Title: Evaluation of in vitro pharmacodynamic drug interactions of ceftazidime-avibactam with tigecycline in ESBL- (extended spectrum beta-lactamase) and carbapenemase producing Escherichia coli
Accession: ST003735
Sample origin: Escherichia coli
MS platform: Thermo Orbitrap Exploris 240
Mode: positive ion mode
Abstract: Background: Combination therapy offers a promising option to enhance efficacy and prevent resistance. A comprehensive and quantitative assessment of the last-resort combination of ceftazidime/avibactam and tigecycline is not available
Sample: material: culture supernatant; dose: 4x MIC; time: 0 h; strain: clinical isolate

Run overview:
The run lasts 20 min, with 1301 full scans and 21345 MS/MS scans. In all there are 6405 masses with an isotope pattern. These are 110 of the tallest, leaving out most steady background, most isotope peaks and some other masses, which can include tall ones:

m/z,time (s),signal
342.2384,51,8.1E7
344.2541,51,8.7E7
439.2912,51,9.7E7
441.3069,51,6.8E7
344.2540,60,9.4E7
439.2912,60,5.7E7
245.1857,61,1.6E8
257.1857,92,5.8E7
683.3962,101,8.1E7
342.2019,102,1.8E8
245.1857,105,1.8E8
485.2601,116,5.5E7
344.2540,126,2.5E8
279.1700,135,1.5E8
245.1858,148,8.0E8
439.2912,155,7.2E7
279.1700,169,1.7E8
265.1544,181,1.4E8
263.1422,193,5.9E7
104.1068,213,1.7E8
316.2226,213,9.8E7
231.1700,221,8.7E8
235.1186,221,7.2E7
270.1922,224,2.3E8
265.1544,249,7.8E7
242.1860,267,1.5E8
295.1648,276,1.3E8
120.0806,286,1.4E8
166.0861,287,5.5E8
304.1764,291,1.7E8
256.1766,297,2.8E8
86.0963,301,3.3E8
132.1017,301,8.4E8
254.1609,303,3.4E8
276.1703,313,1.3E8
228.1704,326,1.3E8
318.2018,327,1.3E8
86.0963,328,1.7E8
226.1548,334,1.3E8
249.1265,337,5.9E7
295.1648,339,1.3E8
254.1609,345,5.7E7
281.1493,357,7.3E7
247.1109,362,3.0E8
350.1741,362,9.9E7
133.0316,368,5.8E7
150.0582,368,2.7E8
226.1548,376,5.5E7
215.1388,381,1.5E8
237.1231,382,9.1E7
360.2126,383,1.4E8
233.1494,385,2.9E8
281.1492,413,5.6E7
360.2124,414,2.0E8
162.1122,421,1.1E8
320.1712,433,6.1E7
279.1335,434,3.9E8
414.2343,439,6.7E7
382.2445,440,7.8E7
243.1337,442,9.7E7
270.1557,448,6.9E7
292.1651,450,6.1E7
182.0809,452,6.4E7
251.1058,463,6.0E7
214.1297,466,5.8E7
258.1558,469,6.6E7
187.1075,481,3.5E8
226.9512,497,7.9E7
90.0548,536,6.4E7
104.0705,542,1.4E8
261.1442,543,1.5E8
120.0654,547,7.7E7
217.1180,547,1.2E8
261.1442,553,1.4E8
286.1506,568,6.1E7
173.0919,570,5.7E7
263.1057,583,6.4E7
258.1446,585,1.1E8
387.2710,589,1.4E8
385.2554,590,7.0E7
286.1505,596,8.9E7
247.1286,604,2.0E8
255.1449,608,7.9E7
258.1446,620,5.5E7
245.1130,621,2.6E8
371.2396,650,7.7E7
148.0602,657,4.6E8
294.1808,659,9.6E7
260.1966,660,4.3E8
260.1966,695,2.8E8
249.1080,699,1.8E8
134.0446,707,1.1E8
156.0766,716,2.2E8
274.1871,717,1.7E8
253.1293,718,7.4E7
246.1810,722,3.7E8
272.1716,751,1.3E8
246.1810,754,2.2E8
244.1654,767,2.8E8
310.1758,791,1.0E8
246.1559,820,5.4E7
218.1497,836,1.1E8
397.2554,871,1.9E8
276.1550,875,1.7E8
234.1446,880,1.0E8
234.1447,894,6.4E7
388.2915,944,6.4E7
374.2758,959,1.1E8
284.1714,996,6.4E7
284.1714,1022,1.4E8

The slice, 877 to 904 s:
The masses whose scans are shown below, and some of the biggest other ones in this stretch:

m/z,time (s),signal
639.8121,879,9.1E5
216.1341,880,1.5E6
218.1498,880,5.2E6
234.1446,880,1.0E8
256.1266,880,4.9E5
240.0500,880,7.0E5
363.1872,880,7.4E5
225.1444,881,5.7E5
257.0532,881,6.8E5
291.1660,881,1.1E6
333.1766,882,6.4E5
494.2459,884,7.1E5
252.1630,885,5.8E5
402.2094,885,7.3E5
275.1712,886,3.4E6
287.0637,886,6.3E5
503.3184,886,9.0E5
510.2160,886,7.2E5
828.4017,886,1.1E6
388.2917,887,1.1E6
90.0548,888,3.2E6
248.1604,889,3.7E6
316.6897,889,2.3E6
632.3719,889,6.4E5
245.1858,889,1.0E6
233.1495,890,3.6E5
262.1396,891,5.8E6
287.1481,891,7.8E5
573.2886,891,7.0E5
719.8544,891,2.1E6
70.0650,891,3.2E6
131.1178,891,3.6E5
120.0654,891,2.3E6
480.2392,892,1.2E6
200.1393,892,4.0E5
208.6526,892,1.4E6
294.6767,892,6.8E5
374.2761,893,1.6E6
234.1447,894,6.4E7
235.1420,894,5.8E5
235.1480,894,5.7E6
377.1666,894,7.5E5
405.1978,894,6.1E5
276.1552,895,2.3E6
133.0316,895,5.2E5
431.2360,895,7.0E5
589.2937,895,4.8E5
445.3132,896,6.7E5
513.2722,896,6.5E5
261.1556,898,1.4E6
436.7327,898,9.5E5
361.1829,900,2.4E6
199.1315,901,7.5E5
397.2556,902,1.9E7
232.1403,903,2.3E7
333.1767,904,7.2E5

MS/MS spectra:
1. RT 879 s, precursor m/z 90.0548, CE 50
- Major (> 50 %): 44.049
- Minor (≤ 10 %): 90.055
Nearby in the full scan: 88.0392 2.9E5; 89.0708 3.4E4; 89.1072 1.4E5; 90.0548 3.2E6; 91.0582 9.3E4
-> [M+H]+ of C3H7NO2; best candidate, uncertain: Alanine, CC(N)C(=O)O. Confidence 0.51.
Ranked candidates for C3H7NO2 [M+H]+: Alanine, CC(N)C(=O)O: 0.51; Sarcosine, CNCC(=O)O: 0.13; not listed: 0.36
Peak assignments: 44.049 C2H6N+ loss of CH2O2; 90.055 precursor

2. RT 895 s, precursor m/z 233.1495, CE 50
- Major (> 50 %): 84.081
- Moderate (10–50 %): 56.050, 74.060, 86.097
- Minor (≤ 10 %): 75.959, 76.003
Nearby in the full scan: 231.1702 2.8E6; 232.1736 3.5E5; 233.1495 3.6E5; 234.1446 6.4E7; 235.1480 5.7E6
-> Small ions: 86.097 C5H12N+, 84.081 C5H10N+, 74.060 C3H8NO+, 56.050 C3H6N+. No confident formula. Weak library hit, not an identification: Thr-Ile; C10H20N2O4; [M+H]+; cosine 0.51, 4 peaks.

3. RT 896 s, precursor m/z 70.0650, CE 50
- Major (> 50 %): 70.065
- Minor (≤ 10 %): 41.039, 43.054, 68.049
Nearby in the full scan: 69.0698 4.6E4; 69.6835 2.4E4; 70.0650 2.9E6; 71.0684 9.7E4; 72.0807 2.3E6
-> Ion formula C4H8N+; adduct and structure open. May be an in-source fragment. Confidence 0.99.
Peak assignments: 41.039 C3H5+ loss of CH3N; 43.054 C3H7+ loss of HCN; 70.065 precursor

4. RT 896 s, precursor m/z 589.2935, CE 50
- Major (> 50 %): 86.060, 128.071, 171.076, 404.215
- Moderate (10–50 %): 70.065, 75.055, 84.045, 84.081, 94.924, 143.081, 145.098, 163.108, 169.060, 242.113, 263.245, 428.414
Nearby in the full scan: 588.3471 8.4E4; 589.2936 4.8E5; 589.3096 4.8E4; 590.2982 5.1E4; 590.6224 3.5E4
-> Tentative composition C23H41N8O10+. Confidence 0.69.
Peak assignments: 70.065 C4H8N+; 75.055 C2H7N2O+; 84.045 C4H6NO+; 84.081 C5H10N+; 86.060 C4H8NO+; 128.071 C6H10NO2+; 143.081 C6H11N2O2+; 145.098 C6H13N2O2+; 163.108 C6H15N2O3+; 169.060 C7H9N2O3+; 171.076 C7H11N2O3+; 242.113 C10H16N3O4+; 404.215 C18H32N2O8+•

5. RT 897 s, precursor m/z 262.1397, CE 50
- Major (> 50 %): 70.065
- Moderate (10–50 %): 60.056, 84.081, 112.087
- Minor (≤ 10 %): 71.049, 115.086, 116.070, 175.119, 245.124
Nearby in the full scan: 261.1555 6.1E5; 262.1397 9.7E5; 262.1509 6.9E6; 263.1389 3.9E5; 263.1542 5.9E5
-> [M+H]+ of C10H19N3O5; a weak lead is Alpha-Aspartyl-lysine, NCCCCC(NC(=O)C(N)CC(=O)O)C(=O)O or something close to it. Confidence 0.68. Likely class: Carboxylic acids and derivatives. The spectrum may be mixed.
Peak assignments: 70.065 C4H8N+; 84.081 C5H10N+; 112.087 C5H10N3+

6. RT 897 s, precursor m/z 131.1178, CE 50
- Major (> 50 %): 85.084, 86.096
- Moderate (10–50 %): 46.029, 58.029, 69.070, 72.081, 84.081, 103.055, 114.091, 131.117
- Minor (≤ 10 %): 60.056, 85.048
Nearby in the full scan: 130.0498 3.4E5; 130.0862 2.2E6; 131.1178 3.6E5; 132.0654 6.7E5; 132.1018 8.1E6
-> C6H15N2O+; most likely C6H14N2O as [M+H]+. No structure assigned. Confidence 0.95.
Ranked candidates for C6H14N2O [M+H]+: N-(5-aminopentyl)formamide, NCCCCCNC=O: 0.45; not listed: 0.55
Peak assignments: 46.029 CH4NO+ loss of C5H11N; 58.029 C2H4NO+ loss of C4H11N; 69.070 C5H9+ loss of CH6N2O; 72.081 C4H10N+ loss of C2H5NO; 84.081 C5H10N+ loss of CH5NO; 86.096 C5H12N+ loss of CH3NO; 114.091 C6H12NO+ loss of NH3; 131.117 precursor

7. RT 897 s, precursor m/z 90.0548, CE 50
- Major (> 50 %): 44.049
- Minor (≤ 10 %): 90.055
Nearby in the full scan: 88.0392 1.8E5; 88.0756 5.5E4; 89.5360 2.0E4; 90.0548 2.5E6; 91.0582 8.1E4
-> [M+H]+ of C3H7NO2; best candidate, uncertain: Alanine, CC(N)C(=O)O. Confidence 0.51.
Ranked candidates for C3H7NO2 [M+H]+: Alanine, CC(N)C(=O)O: 0.51; Sarcosine, CNCC(=O)O: 0.13; not listed: 0.36
Peak assignments: 44.049 C2H6N+ loss of CH2O2; 90.055 precursor

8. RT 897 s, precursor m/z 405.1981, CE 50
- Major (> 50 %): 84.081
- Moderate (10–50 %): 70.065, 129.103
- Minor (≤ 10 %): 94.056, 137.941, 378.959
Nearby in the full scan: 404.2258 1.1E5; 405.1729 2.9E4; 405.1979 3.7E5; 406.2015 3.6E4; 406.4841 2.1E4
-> [M+H]+ of C16H28N4O8; a weak lead is Lys-Glu-Glu, NCCCCC(N)C(=O)NC(CCC(=O)O)C(=O)NC(CCC(=O)O)C(=O)O or something close to it. Confidence 0.51.
Ranked candidates for C16H28N4O8 [M+H]+: Lys-Glu-Glu, NCCCCC(N)C(=O)NC(CCC(=O)O)C(=O)NC(CCC(=O)O)C(=O)O: 0.18; Glu-Lys-Glu, NCCCCC(NC(=O)C(N)CCC(=O)O)C(=O)NC(CCC(=O)O)C(=O)O: 0.06; not listed: 0.76
Peak assignments: 70.065 C4H8N+; 84.081 C5H10N+; 129.103 C6H13N2O+

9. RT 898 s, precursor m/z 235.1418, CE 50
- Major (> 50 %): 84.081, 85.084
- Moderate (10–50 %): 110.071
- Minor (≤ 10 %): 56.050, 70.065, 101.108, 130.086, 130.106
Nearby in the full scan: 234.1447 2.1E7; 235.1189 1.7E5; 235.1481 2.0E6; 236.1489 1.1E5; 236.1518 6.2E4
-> Small ions: 84.081 C5H10N+, 70.065 C4H8N+, 56.050 C3H6N+. No confident formula. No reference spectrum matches. The spectrum may be mixed.

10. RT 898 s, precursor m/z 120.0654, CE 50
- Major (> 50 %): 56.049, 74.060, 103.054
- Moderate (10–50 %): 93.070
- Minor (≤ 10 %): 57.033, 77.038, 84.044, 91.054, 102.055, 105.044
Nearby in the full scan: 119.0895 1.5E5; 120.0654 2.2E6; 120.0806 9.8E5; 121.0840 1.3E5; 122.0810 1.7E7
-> Ion formula C4H10NO3+; adduct and structure open. Confidence 1.00. Likely class: Carboxylic acids and derivatives.
Peak assignments: 56.049 C3H6N+ loss of CH2O2 + H2O; 57.033 C3H5O+ loss of CH5NO2; 74.060 C3H8NO+ loss of CH2O2; 102.055 C4H8NO2+ loss of H2O

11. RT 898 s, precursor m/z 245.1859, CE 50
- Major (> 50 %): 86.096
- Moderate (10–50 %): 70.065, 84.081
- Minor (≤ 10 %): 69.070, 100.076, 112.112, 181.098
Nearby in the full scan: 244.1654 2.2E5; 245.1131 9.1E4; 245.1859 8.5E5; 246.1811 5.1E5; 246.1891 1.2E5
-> [M+H]+ of C12H24N2O3; a weak lead is H-Leu-Ile-OH, CCC(C)C(NC(=O)C(N)CC(C)C)C(=O)O or something close to it. Confidence 0.57.
Peak assignments: 69.070 C5H9+; 70.065 C4H8N+; 84.081 C5H10N+; 86.096 C5H12N+; 100.076 C5H10NO+; 112.112 C7H14N+

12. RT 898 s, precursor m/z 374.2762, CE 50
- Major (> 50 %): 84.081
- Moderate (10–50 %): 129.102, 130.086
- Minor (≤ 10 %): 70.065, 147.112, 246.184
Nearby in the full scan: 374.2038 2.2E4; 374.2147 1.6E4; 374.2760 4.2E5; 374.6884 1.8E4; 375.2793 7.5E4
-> [M+H]+ of C17H35N5O4; a weak lead is lysylvalyllysine, CC(C)C(NC(=O)C(N)CCCCN)C(=O)NC(CCCCN)C(=O)O or something close to it. Confidence 0.52.
Ranked candidates for C17H35N5O4 [M+H]+: lysylvalyllysine, CC(C)C(NC(=O)C(N)CCCCN)C(=O)NC(CCCCN)C(=O)O: 0.38; not listed: 0.62
Peak assignments: 70.065 C4H8N+; 84.081 C5H10N+; 129.102 C6H13N2O+; 130.086 C6H12NO2+

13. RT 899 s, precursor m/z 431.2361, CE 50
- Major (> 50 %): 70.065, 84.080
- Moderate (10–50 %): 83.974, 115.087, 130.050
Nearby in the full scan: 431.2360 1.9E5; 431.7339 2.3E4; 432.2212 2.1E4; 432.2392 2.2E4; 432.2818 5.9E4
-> C16H31N8O6+; most likely C16H30N8O6 as [M+H]+. No structure assigned. Confidence 0.92. Likely class: Polypeptides. This scan alone may not settle the call.
Peak assignments: 70.065 C4H8N+; 84.080 C5H10N+; 115.087 C5H11N2O+; 130.050 C5H8NO3+

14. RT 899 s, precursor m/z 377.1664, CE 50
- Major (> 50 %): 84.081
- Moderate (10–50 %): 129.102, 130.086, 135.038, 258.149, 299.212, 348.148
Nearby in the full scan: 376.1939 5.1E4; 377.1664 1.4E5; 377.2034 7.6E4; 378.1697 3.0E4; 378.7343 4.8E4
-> [M+H]+ of C14H24N4O8; a weak lead is aspartylaspartyllysine, NCCCCC(NC(=O)C(CC(=O)O)NC(=O)C(N)CC(=O)O)C(=O)O or something close to it. This scan alone may not settle the call. Confidence 0.51.
Peak assignments: 84.081 C5H10N+; 129.102 C6H13N2O+; 130.086 C6H12NO2+

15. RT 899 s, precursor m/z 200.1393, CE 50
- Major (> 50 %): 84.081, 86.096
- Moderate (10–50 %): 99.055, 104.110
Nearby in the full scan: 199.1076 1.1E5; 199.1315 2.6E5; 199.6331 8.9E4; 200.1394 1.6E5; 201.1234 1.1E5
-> C9H18N3O2+; most likely C9H17N3O2 as [M+H]+. No structure assigned. Confidence 0.73.
Peak assignments: 84.081 C5H10N+; 86.096 C5H12N+; 99.055 C4H7N2O+

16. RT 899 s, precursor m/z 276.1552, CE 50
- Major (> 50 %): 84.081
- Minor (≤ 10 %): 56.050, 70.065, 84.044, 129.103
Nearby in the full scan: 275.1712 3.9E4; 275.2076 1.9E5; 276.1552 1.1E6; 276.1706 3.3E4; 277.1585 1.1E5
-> [M+H]+ of C11H21N3O5; a weak lead is lysylglutamic acid, NCCCCC(N)C(=O)NC(CCC(=O)O)C(=O)O or something close to it. Confidence 0.54.
Peak assignments: 56.050 C3H6N+; 84.081 C5H10N+; 129.103 C6H13N2O+

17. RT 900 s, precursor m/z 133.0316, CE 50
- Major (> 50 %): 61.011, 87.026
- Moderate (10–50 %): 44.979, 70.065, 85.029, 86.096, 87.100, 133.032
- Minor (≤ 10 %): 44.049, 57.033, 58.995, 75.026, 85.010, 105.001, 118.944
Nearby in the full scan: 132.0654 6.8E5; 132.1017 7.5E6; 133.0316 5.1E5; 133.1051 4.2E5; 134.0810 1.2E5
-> Precursor loses CH2O2 to 87.026. Small ions: 85.029 C4H5O2+, 57.033 C3H5O+. No confident formula. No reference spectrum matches. The spectrum may be mixed.

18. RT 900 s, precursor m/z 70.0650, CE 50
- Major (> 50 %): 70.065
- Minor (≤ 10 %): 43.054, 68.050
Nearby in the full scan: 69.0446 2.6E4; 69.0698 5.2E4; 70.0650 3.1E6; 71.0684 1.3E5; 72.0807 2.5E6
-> Ion formula C4H8N+; adduct and structure open. Confidence 0.99.
Peak assignments: 43.054 C3H7+ loss of HCN; 70.065 precursor

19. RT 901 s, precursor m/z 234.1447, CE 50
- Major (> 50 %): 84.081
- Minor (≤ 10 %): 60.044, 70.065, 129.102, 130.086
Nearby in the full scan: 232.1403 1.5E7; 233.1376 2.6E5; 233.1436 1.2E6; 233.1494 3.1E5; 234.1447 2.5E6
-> [M+H]+ of C9H19N3O4; probably Seryl-lysine, NCCCCC(NC(=O)C(N)CO)C(=O)O or a near isomer. Confidence 0.77. Likely class: Carboxylic acids and derivatives.
Peak assignments: 60.044 C2H6NO+; 70.065 C4H8N+; 84.081 C5H10N+; 129.102 C6H13N2O+; 130.086 C6H12NO2+

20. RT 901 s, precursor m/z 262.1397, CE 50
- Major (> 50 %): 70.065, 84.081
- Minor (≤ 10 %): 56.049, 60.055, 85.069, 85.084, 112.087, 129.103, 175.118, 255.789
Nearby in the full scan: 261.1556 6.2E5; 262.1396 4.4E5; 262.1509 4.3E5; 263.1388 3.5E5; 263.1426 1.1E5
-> [M+H]+ of C10H19N3O5; a weak lead is Alpha-Aspartyl-lysine, NCCCCC(NC(=O)C(N)CC(=O)O)C(=O)O or something close to it. Confidence 0.69. The spectrum may be mixed.
Peak assignments: 56.049 C3H6N+; 70.065 C4H8N+; 84.081 C5H10N+; 112.087 C5H10N3+; 129.103 C6H13N2O+

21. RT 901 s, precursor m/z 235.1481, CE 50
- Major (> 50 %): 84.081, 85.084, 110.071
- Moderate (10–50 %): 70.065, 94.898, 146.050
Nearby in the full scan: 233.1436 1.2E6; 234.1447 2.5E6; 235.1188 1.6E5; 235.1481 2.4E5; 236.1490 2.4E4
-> C9H20N3O4+; most likely C9H19N3O4 as [M+H]+. No structure assigned. Confidence 0.91. Likely class: Carboxylic acids and derivatives. What was isolated is the M+1 isotope of that ion.

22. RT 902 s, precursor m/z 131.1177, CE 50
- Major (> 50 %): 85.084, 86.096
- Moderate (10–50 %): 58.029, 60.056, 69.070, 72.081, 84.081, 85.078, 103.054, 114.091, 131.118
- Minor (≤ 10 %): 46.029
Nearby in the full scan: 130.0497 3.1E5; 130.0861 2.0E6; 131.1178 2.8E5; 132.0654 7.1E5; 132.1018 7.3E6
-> Ion formula C6H15N2O+; adduct and structure open. Confidence 1.00. Likely class: Carboxylic acids and derivatives.
Peak assignments: 46.029 CH4NO+ loss of C5H11N; 58.029 C2H4NO+ loss of C4H11N; 69.070 C5H9+ loss of CH6N2O; 72.081 C4H10N+ loss of C2H5NO; 84.081 C5H10N+ loss of CH5NO; 86.096 C5H12N+ loss of CH3NO; 114.091 C6H12NO+ loss of NH3; 131.118 precursor

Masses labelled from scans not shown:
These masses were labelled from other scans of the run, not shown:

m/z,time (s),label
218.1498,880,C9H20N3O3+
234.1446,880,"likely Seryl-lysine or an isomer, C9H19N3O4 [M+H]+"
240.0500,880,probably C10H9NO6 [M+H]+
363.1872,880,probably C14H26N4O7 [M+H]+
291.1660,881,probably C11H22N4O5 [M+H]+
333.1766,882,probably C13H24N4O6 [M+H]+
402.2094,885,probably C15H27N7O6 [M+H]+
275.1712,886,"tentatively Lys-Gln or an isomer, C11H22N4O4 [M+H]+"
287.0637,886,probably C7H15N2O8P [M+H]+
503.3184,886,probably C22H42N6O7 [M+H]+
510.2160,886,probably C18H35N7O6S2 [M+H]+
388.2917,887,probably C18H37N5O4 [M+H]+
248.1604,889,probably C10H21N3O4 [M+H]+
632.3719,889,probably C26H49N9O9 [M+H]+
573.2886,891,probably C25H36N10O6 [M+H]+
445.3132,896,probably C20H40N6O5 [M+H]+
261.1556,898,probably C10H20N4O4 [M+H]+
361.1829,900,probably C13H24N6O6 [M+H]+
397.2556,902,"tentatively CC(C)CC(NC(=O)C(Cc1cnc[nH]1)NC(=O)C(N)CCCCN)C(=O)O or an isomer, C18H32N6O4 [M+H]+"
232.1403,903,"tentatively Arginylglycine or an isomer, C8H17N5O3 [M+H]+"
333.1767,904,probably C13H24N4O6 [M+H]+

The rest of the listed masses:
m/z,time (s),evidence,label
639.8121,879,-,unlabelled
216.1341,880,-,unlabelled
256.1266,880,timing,probably [M+Na]+ of the molecule that gives 234.1446 (likely Seryl-lysine or an isomer)
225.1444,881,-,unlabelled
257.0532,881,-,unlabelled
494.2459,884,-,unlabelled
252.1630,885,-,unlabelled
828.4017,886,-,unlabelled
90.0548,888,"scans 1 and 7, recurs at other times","tentatively Alanine, C3H7NO2 [M+H]+ (perhaps background, or a peak's tail)"
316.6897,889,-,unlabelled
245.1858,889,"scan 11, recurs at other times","tentatively H-Leu-Ile-OH or an isomer, C12H24N2O3 [M+H]+ (perhaps background, or a peak's tail)"
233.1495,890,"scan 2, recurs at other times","unlabelled (perhaps background, or a peak's tail)"
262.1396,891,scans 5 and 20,"tentatively Alpha-Aspartyl-lysine or an isomer, C10H19N3O5 [M+H]+ (the spectrum may be mixed)"
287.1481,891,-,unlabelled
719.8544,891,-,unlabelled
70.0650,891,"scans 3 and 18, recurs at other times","C4H8N+ (perhaps background, or a peak's tail)"
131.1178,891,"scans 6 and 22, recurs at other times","probably C6H14N2O [M+H]+ (perhaps background, or a peak's tail)"
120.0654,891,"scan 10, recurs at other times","C4H10NO3+ (perhaps background, or a peak's tail)"
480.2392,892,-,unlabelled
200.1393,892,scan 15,probably C9H17N3O2 [M+H]+
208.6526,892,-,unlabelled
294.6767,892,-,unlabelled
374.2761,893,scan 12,"tentatively lysylvalyllysine or an isomer, C17H35N5O4 [M+H]+"
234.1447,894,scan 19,"likely Seryl-lysine or an isomer, C9H19N3O4 [M+H]+"
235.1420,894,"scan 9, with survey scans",probably an isotope peak of 234.1447
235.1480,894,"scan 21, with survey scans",probably an isotope peak of 234.1447
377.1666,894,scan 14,"tentatively aspartylaspartyllysine or an isomer, C14H24N4O8 [M+H]+"
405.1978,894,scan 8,"tentatively Lys-Glu-Glu or an isomer, C16H28N4O8 [M+H]+"
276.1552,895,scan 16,"tentatively lysylglutamic acid or an isomer, C11H21N3O5 [M+H]+"
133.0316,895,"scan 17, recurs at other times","unlabelled (perhaps background, or a peak's tail)"
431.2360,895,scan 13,probably C16H30N8O6 [M+H]+
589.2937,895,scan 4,tentatively C23H41N8O10+
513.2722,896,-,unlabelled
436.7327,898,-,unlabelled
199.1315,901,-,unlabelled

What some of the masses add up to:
- At 880 s, 2 masses probably come from one molecule, likely Seryl-lysine or an isomer (C9H19N3O4): 234.1446 [M+H]+ and 256.1266 [M+Na]+.